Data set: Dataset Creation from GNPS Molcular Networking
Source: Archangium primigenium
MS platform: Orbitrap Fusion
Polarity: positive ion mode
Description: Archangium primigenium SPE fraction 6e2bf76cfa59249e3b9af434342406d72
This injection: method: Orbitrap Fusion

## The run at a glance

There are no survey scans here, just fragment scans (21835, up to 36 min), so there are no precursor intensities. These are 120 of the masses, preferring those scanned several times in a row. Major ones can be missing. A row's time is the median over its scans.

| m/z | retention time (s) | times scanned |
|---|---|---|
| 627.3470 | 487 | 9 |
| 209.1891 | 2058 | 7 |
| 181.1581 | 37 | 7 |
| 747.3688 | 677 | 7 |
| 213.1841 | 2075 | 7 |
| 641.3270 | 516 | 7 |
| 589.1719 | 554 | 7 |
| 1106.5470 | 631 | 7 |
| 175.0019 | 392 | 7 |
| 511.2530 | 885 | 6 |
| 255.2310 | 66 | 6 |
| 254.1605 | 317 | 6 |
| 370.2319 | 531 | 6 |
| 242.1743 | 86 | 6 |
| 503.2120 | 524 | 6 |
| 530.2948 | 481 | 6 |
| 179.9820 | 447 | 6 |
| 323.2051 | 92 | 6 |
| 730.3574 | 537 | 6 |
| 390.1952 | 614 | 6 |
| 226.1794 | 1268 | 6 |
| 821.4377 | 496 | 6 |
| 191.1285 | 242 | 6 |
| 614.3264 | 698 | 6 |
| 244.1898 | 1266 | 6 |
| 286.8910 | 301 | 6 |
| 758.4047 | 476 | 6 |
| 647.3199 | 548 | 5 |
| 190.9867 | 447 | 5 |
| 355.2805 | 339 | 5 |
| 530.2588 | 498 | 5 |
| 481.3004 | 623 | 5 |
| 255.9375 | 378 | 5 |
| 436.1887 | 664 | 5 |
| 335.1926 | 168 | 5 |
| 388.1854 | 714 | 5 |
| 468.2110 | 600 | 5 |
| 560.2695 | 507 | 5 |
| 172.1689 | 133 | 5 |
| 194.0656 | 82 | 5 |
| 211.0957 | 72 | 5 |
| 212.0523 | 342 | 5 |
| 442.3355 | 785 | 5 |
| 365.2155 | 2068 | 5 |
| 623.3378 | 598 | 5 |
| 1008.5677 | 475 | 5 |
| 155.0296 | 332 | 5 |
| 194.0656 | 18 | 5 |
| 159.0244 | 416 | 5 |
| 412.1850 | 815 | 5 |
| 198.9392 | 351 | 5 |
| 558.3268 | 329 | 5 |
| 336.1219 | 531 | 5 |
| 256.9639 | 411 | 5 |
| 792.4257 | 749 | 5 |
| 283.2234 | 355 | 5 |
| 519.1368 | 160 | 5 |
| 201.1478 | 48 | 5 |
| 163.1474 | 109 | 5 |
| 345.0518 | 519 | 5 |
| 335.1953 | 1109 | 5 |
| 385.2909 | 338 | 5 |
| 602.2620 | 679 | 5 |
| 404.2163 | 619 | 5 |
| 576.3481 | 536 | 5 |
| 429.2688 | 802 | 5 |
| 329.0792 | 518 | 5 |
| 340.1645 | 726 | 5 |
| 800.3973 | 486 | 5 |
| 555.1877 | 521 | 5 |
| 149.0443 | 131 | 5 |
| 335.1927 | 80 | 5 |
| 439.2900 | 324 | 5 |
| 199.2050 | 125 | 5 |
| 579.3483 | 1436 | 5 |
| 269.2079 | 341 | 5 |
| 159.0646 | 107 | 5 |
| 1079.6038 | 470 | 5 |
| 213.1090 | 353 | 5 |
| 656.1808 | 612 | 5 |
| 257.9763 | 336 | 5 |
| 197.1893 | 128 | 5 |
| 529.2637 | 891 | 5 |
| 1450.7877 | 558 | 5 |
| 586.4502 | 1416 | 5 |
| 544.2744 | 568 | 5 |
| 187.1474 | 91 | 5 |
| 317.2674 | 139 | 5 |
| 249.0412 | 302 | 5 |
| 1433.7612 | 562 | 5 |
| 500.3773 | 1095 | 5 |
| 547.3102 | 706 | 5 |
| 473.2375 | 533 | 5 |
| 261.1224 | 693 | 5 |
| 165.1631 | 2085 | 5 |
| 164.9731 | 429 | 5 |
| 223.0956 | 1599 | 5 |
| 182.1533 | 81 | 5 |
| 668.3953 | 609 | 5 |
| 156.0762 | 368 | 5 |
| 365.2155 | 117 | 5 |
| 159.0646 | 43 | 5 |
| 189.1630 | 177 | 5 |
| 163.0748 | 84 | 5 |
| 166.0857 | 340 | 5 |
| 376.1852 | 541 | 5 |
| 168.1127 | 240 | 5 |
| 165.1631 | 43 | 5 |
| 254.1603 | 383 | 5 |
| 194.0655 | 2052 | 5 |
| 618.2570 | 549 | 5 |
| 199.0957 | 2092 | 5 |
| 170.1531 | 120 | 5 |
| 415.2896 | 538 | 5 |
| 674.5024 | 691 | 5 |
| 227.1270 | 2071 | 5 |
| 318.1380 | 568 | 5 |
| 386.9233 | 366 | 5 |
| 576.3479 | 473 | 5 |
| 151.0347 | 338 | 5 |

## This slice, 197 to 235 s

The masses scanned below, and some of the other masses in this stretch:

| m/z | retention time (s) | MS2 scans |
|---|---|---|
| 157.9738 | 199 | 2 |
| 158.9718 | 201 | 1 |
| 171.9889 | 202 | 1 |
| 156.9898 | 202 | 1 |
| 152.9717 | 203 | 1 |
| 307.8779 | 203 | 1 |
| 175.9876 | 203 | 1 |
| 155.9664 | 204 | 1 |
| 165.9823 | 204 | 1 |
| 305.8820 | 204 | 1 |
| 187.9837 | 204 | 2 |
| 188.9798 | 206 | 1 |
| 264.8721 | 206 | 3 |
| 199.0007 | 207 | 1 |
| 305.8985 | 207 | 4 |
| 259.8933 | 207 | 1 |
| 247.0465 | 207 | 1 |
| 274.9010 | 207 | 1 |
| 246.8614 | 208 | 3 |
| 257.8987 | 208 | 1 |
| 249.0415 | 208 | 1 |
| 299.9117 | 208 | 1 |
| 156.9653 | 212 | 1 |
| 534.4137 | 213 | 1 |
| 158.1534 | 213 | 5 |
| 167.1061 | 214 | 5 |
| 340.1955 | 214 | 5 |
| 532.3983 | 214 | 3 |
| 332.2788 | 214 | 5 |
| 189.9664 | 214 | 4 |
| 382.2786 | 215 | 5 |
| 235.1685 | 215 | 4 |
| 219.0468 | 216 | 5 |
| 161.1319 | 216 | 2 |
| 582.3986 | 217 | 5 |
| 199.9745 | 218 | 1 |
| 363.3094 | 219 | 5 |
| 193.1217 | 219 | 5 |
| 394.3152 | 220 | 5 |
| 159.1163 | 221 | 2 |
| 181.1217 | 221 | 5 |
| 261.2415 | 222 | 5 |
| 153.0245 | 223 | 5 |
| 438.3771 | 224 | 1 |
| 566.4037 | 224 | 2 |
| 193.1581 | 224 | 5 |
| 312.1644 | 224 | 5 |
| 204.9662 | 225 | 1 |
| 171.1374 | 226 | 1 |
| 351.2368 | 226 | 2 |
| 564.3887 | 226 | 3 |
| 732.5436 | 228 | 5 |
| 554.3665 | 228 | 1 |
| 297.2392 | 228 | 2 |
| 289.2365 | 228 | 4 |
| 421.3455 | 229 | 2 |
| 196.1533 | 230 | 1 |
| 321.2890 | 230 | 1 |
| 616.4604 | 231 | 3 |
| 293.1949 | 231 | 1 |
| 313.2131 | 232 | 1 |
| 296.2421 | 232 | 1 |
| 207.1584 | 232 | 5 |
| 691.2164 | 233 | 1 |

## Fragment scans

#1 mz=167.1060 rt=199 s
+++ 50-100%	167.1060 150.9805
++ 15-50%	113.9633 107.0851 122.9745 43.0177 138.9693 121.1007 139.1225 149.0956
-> Ion C10H15O2+, likely [M+H]+ of C10H14O2; structure open.

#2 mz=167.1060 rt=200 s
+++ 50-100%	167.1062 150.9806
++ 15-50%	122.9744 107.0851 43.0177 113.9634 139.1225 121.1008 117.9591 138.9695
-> Mass differences fit CH2O2 to 121.1008, C2H4O2 to 107.0851. Fragments with one fitting formula: 121.1008 C9H13+, 107.0851 C8H11+, 43.0177 C2H3O+.

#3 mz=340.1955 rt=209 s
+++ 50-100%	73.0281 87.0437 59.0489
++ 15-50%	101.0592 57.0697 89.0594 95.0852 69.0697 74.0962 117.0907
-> Ion C14H30NO8+, likely [M+NH4]+ of C14H26O8; structure open. Confidence 0.84.
Fragment ions: 117.0907: C6H13O2+ | 101.0592: C5H9O2+ | 95.0852: C7H11+ | 89.0594: C4H9O2+ | 87.0437: C4H7O2+ | 73.0281: C3H5O2+ | 69.0697: C5H9+ | 59.0489: C3H7O+ | 57.0697: C4H9+

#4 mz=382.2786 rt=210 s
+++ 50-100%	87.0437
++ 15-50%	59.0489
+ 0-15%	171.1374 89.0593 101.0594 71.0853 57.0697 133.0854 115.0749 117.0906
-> Ion C18H40NO7+, likely [M+NH4]+ of C18H36O7; structure open. Confidence 0.89.
Fragment ions: 171.1374: C10H19O2+ | 101.0594: C5H9O2+ | 89.0593: C4H9O2+ | 87.0437: C4H7O2+ | 71.0853: C5H11+ | 59.0489: C3H7O+ | 57.0697: C4H9+

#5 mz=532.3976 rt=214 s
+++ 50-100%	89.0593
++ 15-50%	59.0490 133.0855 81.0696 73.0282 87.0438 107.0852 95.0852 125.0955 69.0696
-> Best ion formula, uncertain: C32H54NO5+. Confidence 0.56.
Fragment ions: 125.0955: C8H13O+ | 107.0852: C8H11+ | 95.0852: C7H11+ | 87.0438: C4H7O2+ | 81.0696: C6H9+ | 73.0282: C3H5O2+ | 69.0696: C5H9+ | 59.0490: C3H7O+

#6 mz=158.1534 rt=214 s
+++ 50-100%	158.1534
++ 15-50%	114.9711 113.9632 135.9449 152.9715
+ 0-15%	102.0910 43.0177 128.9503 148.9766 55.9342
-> Ion C9H20NO+, likely [M+H]+ of C9H19NO; structure open. Some main peaks are unassigned, so the spectrum may be mixed.

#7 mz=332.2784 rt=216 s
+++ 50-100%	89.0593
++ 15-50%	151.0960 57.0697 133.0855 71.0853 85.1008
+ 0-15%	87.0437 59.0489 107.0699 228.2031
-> Best ion formula, uncertain: C18H38NO4+. Another ion of the same compound would help confirm this. Confidence 0.55.
Fragment ions: 151.0960: C6H15O4+ | 107.0699: C4H11O3+ | 87.0437: C4H7O2+ | 85.1008: C6H13+ | 71.0853: C5H11+ | 59.0489: C3H7O+ | 57.0697: C4H9+

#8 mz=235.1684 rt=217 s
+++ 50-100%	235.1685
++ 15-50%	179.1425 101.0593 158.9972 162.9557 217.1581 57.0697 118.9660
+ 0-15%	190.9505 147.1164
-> Ion C15H23O2+, likely [M+H]+ of C15H22O2; structure open. Confidence 0.78.
Fragment ions: 235.1685: C15H23O2+ (precursor) | 217.1581: C15H21O+ (loss of H2O) | 179.1425: C12H19O+ (loss of C3H4O) | 147.1164: C11H15+ (loss of C4H8O2) | 101.0593: C5H9O2+ | 57.0697: C4H9+

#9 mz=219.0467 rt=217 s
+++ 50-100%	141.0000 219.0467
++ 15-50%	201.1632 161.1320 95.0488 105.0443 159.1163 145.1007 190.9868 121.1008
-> Diphenylsulfone, O=S(=O)(c1ccccc1)c1ccccc1; C12H10O2S, [M+H]+. No standard was run.

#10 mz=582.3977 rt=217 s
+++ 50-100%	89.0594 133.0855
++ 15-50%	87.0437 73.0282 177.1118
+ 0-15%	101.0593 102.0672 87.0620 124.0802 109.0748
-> Formula candidates: C32H56NO8+, score 0.73. Under C32H56NO8+: fragment formulas: 101.0593 C5H9O2+, 87.0437 C4H7O2+, 73.0282 C3H5O2+.

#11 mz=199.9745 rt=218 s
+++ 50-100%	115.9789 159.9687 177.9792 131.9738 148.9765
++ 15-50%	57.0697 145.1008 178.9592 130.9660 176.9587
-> Reads as inorganic or metal-containing ion. Confidence 0.80.

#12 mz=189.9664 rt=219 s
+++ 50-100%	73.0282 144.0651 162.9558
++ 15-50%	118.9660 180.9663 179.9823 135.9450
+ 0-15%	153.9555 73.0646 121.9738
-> Reads as inorganic or metal-containing ion. Confidence 0.80.

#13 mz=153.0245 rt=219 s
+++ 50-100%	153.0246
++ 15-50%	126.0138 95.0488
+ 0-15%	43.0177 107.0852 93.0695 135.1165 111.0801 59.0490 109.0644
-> Mass differences fit HCN to 126.0138.

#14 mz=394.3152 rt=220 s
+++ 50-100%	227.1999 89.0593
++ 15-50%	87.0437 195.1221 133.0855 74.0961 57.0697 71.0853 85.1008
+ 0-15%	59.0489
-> Best ion formula, uncertain: C20H44NO6+. Confidence 0.84.
Fragment ions: 195.1221: C8H19O5+ | 133.0855: C6H13O3+ | 89.0593: C4H9O2+ | 87.0437: C4H7O2+ | 85.1008: C6H13+ | 71.0853: C5H11+ | 59.0489: C3H7O+ | 57.0697: C4H9+

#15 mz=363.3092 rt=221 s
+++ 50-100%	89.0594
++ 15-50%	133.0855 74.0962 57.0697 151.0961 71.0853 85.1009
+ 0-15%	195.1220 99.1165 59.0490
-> [M+H]+ of C20H42O5; a weak lead is 2-[2-[2-[2-(5-methylundecoxy)ethoxy]ethoxy]ethoxy]ethanol, CCCCCCC(C)CCCCOCCOCCOCCOCCO or something close to it. Confidence 0.52. Class: Organooxygen compounds.
Fragment ions: 195.1220: C8H19O5+ | 151.0961: C6H15O4+ | 99.1165: C7H15+ | 85.1009: C6H13+ | 71.0853: C5H11+ | 59.0490: C3H7O+ | 57.0697: C4H9+

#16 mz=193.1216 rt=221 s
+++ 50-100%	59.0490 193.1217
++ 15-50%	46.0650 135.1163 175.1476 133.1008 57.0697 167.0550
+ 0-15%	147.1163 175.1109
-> Ion C12H17O2+, likely [M+H]+ of C12H16O2; structure open. Confidence 0.87.
Fragment ions: 193.1217: C12H17O2+ (precursor) | 175.1109: C12H15O+ (loss of H2O) | 147.1163: C11H15+ (loss of CH2O2) | 135.1163: C10H15+ (loss of C2H2O2) | 133.1008: C10H13+ (loss of C2H4O2) | 59.0490: C3H7O+ | 57.0697: C4H9+

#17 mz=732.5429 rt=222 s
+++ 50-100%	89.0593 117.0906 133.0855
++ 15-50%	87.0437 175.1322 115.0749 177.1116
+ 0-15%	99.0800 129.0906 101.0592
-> Ion C36H78NO13+, likely [M+NH4]+ of C36H74O13; structure open. Confidence 0.82. Class: Organooxygen compounds.
Fragment ions: 177.1116: C8H17O4+ | 175.1322: C9H19O3+ | 133.0855: C6H13O3+ | 129.0906: C7H13O2+ | 117.0906: C6H13O2+ | 115.0749: C6H11O2+ | 101.0592: C5H9O2+ | 99.0800: C6H11O+ | 89.0593: C4H9O2+ | 87.0437: C4H7O2+

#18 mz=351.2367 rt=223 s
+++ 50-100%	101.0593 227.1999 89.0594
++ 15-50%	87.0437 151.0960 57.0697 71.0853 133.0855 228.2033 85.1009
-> Ion C17H35O7+, likely [M+H]+ of C17H34O7; structure open. Confidence 0.88.
Fragment ions: 227.1999: C14H27O2+ | 151.0960: C6H15O4+ | 133.0855: C6H13O3+ | 101.0593: C5H9O2+ | 89.0594: C4H9O2+ | 87.0437: C4H7O2+ | 85.1009: C6H13+ | 71.0853: C5H11+ | 57.0697: C4H9+

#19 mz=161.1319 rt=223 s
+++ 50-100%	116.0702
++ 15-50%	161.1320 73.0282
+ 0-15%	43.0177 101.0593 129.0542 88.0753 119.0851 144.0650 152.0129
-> The ion is C12H17+. Possibly formed in the source. Some main peaks are unassigned, so the spectrum may be mixed.

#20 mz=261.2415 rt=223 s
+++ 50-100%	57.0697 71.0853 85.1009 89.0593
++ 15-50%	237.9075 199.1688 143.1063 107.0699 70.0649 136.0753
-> Fragments with one fitting formula: 107.0699 C4H11O3+, 89.0593 C4H9O2+, 85.1009 C6H13+, 71.0853 C5H11+, 57.0697 C4H9+. Often a marker: 89.0593 (polyethylene glycol unit); isomers are possible.

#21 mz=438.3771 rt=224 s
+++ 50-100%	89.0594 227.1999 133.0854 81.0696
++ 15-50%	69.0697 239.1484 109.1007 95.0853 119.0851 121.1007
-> Best ion formula, uncertain: C23H52NO6+. This spectrum alone may not be enough to confirm it. Confidence 0.69.
Ranked candidates for C23H48O6 [M+NH4]+: 2-[2-[2-[2-(2-tridecoxyethoxy)ethoxy]ethoxy]ethoxy]ethanol, CCCCCCCCCCCCCOCCOCCOCCOCCOCCO, p=0.12 | CCCCCCCCCCCC(C)OCCOCCOCCOCCOCCO (in silico), p=0.08 | other, p=0.80
Fragment ions: 239.1484: C10H23O6+ | 227.1999: C14H27O2+ | 121.1007: C9H13+ | 119.0851: C9H11+ | 109.1007: C8H13+ | 95.0853: C7H11+ | 81.0696: C6H9+ | 69.0697: C5H9+

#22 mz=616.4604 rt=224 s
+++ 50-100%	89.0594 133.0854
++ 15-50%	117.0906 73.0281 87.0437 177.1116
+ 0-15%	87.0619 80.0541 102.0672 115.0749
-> Ion C30H66NO11+, likely [M+NH4]+ of C30H62O11; structure open. Confidence 0.88.
Fragment ions: 177.1116: C8H17O4+ | 133.0854: C6H13O3+ | 117.0906: C6H13O2+ | 115.0749: C6H11O2+ | 89.0594: C4H9O2+ | 87.0437: C4H7O2+ | 73.0281: C3H5O2+

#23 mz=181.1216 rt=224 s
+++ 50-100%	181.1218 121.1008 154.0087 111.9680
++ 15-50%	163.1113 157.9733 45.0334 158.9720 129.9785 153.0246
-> Ion C11H17O2+, likely [M+H]+ of C11H16O2; structure open.

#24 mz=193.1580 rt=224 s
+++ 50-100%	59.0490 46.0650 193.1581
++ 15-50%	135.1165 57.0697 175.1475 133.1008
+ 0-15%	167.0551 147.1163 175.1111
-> Ion C13H21O+, likely [M+H]+ of C13H20O; structure open. Confidence 0.80.
Fragment ions: 193.1581: C13H21O+ (precursor) | 175.1475: C13H19+ (loss of H2O) | 147.1163: C11H15+ (loss of C2H6O) | 135.1165: C10H15+ (loss of C3H6O) | 133.1008: C10H13+ (loss of C3H8O) | 59.0490: C3H7O+ | 57.0697: C4H9+

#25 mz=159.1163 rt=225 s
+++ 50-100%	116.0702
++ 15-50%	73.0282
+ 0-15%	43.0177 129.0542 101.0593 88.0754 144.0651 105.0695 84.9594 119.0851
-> Best ion formula, uncertain: C12H15+. Another ion of the same compound would help confirm this. Some main peaks are unassigned, so the spectrum may be mixed.

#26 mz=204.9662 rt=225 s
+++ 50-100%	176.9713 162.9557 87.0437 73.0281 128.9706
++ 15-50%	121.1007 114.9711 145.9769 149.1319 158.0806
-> Mass differences fit CO to 176.9713, C2H2O to 162.9557.

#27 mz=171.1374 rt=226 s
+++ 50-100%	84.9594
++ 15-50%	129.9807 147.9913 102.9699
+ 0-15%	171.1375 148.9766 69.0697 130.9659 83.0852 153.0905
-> Ion C10H19O2+, likely [M+H]+ of C10H18O2; structure open. Some main peaks are unassigned, so the spectrum may be mixed.

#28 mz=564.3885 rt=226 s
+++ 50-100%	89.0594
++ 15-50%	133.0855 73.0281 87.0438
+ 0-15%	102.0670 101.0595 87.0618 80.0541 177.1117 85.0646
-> Fragments with one fitting formula: 133.0855 C6H13O3+, 101.0595 C5H9O2+, 89.0594 C4H9O2+, 87.0438 C4H7O2+, 85.0646 C5H9O+, 73.0281 C3H5O2+. Often a marker: 133.0855 (polyethylene glycol unit), 89.0594 (polyethylene glycol unit); isomers are possible. Formula candidates: C32H54NO7+, score 0.27.

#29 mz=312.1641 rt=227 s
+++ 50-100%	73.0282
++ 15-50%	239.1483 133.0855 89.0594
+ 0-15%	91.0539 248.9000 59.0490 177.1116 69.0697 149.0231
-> Ion C12H26NO8+, likely [M+NH4]+ of C12H22O8; structure open. Confidence 0.78.
Ranked candidates for C12H22O8 [M+NH4]+: O=COCCOCCOCCOCCOCCOC=O (in silico), p=0.14 | O=C(O)CCOCCOCCOCCOCCC(=O)O, p=0.07 | other, p=0.79
Fragment ions: 239.1483: C10H23O6+ (loss of C2H3NO2) | 177.1116: C8H17O4+ | 149.0231: C8H5O3+ | 133.0855: C6H13O3+ | 91.0539: C7H7+ | 89.0594: C4H9O2+ | 73.0282: C3H5O2+ | 69.0697: C5H9+ | 59.0490: C3H7O+

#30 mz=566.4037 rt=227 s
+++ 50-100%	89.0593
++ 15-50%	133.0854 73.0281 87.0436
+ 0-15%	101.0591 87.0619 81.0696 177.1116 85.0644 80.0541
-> Fragments with one fitting formula: 133.0854 C6H13O3+, 101.0591 C5H9O2+, 89.0593 C4H9O2+, 87.0436 C4H7O2+, 85.0644 C5H9O+, 81.0696 C6H9+, 73.0281 C3H5O2+. Often a marker: 133.0854 (polyethylene glycol unit), 89.0593 (polyethylene glycol unit); isomers are possible. Formula candidates: C32H56NO7+, score 0.47.

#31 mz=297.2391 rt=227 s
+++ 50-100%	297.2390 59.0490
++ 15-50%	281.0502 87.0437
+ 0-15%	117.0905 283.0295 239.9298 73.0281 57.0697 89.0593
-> Ion C16H34NaO3+, likely [M+Na]+ of C16H34O3; structure open. Another ion of the same compound would help confirm this. Confidence 0.72.
Fragment ions: 297.2390: C16H34NaO3+ (precursor) | 117.0905: C6H13O2+ | 87.0437: C4H7O2+ | 73.0281: C3H5O2+ | 59.0490: C3H7O+ | 57.0697: C4H9+

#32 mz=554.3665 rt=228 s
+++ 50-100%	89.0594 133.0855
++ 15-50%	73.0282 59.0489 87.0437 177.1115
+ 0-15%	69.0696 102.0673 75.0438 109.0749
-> Best ion formula, uncertain: C30H52NO8+. Confidence 0.53.
Fragment ions: 87.0437: C4H7O2+ | 75.0438: C3H7O2+ | 73.0282: C3H5O2+ | 69.0696: C5H9+ | 59.0489: C3H7O+

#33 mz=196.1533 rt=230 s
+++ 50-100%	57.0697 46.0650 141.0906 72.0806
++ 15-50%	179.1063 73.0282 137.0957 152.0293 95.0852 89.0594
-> Best ion formula, uncertain: C8H22NO4+. This spectrum alone may not be enough to confirm it.

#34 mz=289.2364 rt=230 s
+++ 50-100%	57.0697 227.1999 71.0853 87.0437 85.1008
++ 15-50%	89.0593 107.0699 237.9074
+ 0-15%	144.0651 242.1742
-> Ion C16H33O4+, likely [M+H]+ of C16H32O4; structure open. Confidence 1.00. Class: Fatty Acyls.
Fragment ions: 227.1999: C14H27O2+ (loss of C2H6O2) | 107.0699: C4H11O3+ | 87.0437: C4H7O2+ | 85.1008: C6H13+ | 71.0853: C5H11+ | 57.0697: C4H9+

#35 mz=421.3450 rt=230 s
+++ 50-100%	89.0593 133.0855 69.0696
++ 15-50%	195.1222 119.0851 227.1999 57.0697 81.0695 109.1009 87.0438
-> Best ion formula, uncertain: C30H45O+. Another ion of the same compound would help confirm this. Confidence 0.84.
Fragment ions: 119.0851: C9H11+ | 109.1009: C8H13+ | 81.0695: C6H9+ | 69.0696: C5H9+ | 57.0697: C4H9+

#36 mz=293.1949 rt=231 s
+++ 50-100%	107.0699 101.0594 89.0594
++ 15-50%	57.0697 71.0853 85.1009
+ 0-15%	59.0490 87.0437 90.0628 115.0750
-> Ion C14H29O6+, likely [M+H]+ of C14H28O6; structure open. Confidence 0.97.
Fragment ions: 115.0750: C6H11O2+ | 107.0699: C4H11O3+ | 101.0594: C5H9O2+ | 89.0594: C4H9O2+ | 87.0437: C4H7O2+ | 85.1009: C6H13+ | 71.0853: C5H11+ | 59.0490: C3H7O+ | 57.0697: C4H9+

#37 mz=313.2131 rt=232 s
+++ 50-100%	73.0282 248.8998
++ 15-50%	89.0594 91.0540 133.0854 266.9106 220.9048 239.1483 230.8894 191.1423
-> Fragments with one fitting formula: 133.0854 C6H13O3+, 91.0540 C7H7+, 89.0594 C4H9O2+, 73.0282 C3H5O2+. Often a marker: 133.0854 (polyethylene glycol unit), 91.0540 (benzyl or tropylium), 89.0594 (polyethylene glycol unit); isomers are possible.

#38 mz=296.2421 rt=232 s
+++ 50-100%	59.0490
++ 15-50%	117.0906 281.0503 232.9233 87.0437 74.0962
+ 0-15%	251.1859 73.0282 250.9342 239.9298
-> Ion C14H34NO5+, likely [M+NH4]+ of C14H30O5; structure open. Confidence 0.93.
Fragment ions: 117.0906: C6H13O2+ | 87.0437: C4H7O2+ | 73.0282: C3H5O2+ | 59.0490: C3H7O+

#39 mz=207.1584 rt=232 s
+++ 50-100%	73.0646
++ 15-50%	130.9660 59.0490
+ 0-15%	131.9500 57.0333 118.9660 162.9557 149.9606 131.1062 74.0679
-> Ion C10H23O4+, likely [M+H]+ of C10H22O4; structure open. Confidence 0.99. Class: Organooxygen compounds.
Ranked candidates for C10H22O4 [M+H]+: COCC(C)OCC(C)OCC(C)O, p=0.37 | 2-[2-(2-methoxypropoxy)propoxy]propan-1-ol, COC(C)COC(C)COC(C)CO, p=0.07 | 1-[2-(2-methoxypropoxy)propoxy]propan-2-ol, COC(C)COC(C)COCC(C)O, p=0.05 | other, p=0.51
Fragment ions: 73.0646: C4H9O+ | 59.0490: C3H7O+ | 57.0333: C3H5O+

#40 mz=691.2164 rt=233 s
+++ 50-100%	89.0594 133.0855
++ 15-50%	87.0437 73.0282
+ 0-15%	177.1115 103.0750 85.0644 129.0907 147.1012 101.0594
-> Fragments with one fitting formula: 147.1012 C7H15O3+, 133.0855 C6H13O3+, 129.0907 C7H13O2+, 103.0750 C5H11O2+, 101.0594 C5H9O2+, 89.0594 C4H9O2+, 87.0437 C4H7O2+, 85.0644 C5H9O+, 73.0282 C3H5O2+. Often a marker: 133.0855 (polyethylene glycol unit), 89.0594 (polyethylene glycol unit); isomers are possible.

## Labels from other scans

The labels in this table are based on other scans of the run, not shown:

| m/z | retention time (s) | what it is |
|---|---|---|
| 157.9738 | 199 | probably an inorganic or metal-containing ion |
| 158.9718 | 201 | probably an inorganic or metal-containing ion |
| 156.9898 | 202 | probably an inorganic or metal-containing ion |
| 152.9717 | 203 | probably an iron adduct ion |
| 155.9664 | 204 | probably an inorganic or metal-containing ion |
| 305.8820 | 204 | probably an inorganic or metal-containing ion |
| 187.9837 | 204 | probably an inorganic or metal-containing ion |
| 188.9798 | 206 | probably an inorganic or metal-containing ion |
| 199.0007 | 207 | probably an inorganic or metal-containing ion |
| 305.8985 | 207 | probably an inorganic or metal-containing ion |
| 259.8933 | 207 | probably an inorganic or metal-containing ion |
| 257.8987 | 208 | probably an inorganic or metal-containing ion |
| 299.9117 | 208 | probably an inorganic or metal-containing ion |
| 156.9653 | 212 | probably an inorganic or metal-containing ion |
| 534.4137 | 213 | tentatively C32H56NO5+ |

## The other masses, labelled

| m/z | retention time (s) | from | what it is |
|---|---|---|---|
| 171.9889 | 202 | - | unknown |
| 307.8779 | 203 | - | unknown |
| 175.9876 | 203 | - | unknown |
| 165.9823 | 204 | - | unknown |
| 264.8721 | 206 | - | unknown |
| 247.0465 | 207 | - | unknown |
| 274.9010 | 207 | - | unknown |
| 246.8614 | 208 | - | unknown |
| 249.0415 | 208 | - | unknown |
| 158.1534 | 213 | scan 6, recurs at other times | probably C9H19NO [M+H]+ (the spectrum may be mixed) (perhaps background, or a peak's tail) |
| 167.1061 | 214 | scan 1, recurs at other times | probably C10H14O2 [M+H]+ (perhaps background, or a peak's tail) |
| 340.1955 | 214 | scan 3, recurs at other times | probably C14H26O8 [M+NH4]+ (perhaps background, or a peak's tail) |
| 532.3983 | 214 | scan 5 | tentatively C32H54NO5+ |
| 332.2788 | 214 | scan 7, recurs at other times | tentatively C18H38NO4+ (perhaps background, or a peak's tail) |
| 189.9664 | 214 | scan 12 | probably an inorganic or metal-containing ion |
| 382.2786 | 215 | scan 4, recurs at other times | probably C18H36O7 [M+NH4]+ (perhaps background, or a peak's tail) |
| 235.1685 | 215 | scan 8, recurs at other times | probably C15H22O2 [M+H]+ (perhaps background, or a peak's tail) |
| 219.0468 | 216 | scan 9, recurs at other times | likely Diphenylsulfone, C12H10O2S [M+H]+, usually a lab contaminant (perhaps background, or a peak's tail) |
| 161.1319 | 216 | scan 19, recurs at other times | probably C12H17+ (the spectrum may be mixed) (perhaps background, or a peak's tail) |
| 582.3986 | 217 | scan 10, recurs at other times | unknown (perhaps background, or a peak's tail) |
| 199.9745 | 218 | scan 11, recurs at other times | probably an inorganic or metal-containing ion (perhaps background, or a peak's tail) |
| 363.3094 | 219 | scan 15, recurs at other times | tentatively 2-[2-[2-[2-(5-methylundecoxy)ethoxy]ethoxy]ethoxy]ethanol or an isomer, C20H42O5 [M+H]+, usually a lab contaminant (perhaps background, or a peak's tail) |
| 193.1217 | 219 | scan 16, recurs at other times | probably C12H16O2 [M+H]+ (perhaps background, or a peak's tail) |
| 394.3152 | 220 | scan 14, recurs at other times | tentatively C20H44NO6+ (perhaps background, or a peak's tail) |
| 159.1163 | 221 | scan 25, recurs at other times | tentatively C12H15+ (the spectrum may be mixed) (perhaps background, or a peak's tail) |
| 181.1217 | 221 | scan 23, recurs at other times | probably C11H16O2 [M+H]+ (perhaps background, or a peak's tail) |
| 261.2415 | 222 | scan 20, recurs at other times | unknown (perhaps background, or a peak's tail) |
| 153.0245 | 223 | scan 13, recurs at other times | unknown (perhaps background, or a peak's tail) |
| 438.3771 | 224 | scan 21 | tentatively C23H52NO6+ |
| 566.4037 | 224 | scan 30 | unknown |
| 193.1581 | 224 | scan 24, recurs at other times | probably C13H20O [M+H]+ (perhaps background, or a peak's tail) |
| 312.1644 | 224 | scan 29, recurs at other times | probably C12H22O8 [M+NH4]+ (perhaps background, or a peak's tail) |
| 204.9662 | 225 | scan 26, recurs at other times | unknown (perhaps background, or a peak's tail) |
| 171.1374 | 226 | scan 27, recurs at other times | probably C10H18O2 [M+H]+ (the spectrum may be mixed) (perhaps background, or a peak's tail) |
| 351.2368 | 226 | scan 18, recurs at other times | probably C17H34O7 [M+H]+ (perhaps background, or a peak's tail) |
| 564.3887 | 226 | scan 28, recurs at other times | unknown (perhaps background, or a peak's tail) |
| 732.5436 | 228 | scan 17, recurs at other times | probably C36H74O13 [M+NH4]+ (perhaps background, or a peak's tail) |
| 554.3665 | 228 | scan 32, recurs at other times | tentatively C30H52NO8+ (perhaps background, or a peak's tail) |
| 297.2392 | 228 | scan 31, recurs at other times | probably C16H34O3 [M+Na]+ (perhaps background, or a peak's tail) |
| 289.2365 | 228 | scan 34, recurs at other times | probably C16H32O4 [M+H]+ (perhaps background, or a peak's tail) |
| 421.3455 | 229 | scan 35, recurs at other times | tentatively C30H45O+ (perhaps background, or a peak's tail) |
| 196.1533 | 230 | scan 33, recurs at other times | tentatively C8H22NO4+ (perhaps background, or a peak's tail) |
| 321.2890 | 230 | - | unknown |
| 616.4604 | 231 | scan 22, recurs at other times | probably C30H62O11 [M+NH4]+ (perhaps background, or a peak's tail) |
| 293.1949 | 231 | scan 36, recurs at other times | probably C14H28O6 [M+H]+ (perhaps background, or a peak's tail) |
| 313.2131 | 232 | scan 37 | unknown |
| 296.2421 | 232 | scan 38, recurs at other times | probably C14H30O5 [M+NH4]+ (perhaps background, or a peak's tail) |
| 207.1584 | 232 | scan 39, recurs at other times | probably C10H22O4 [M+H]+ (perhaps background, or a peak's tail) |
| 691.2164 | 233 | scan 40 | unknown |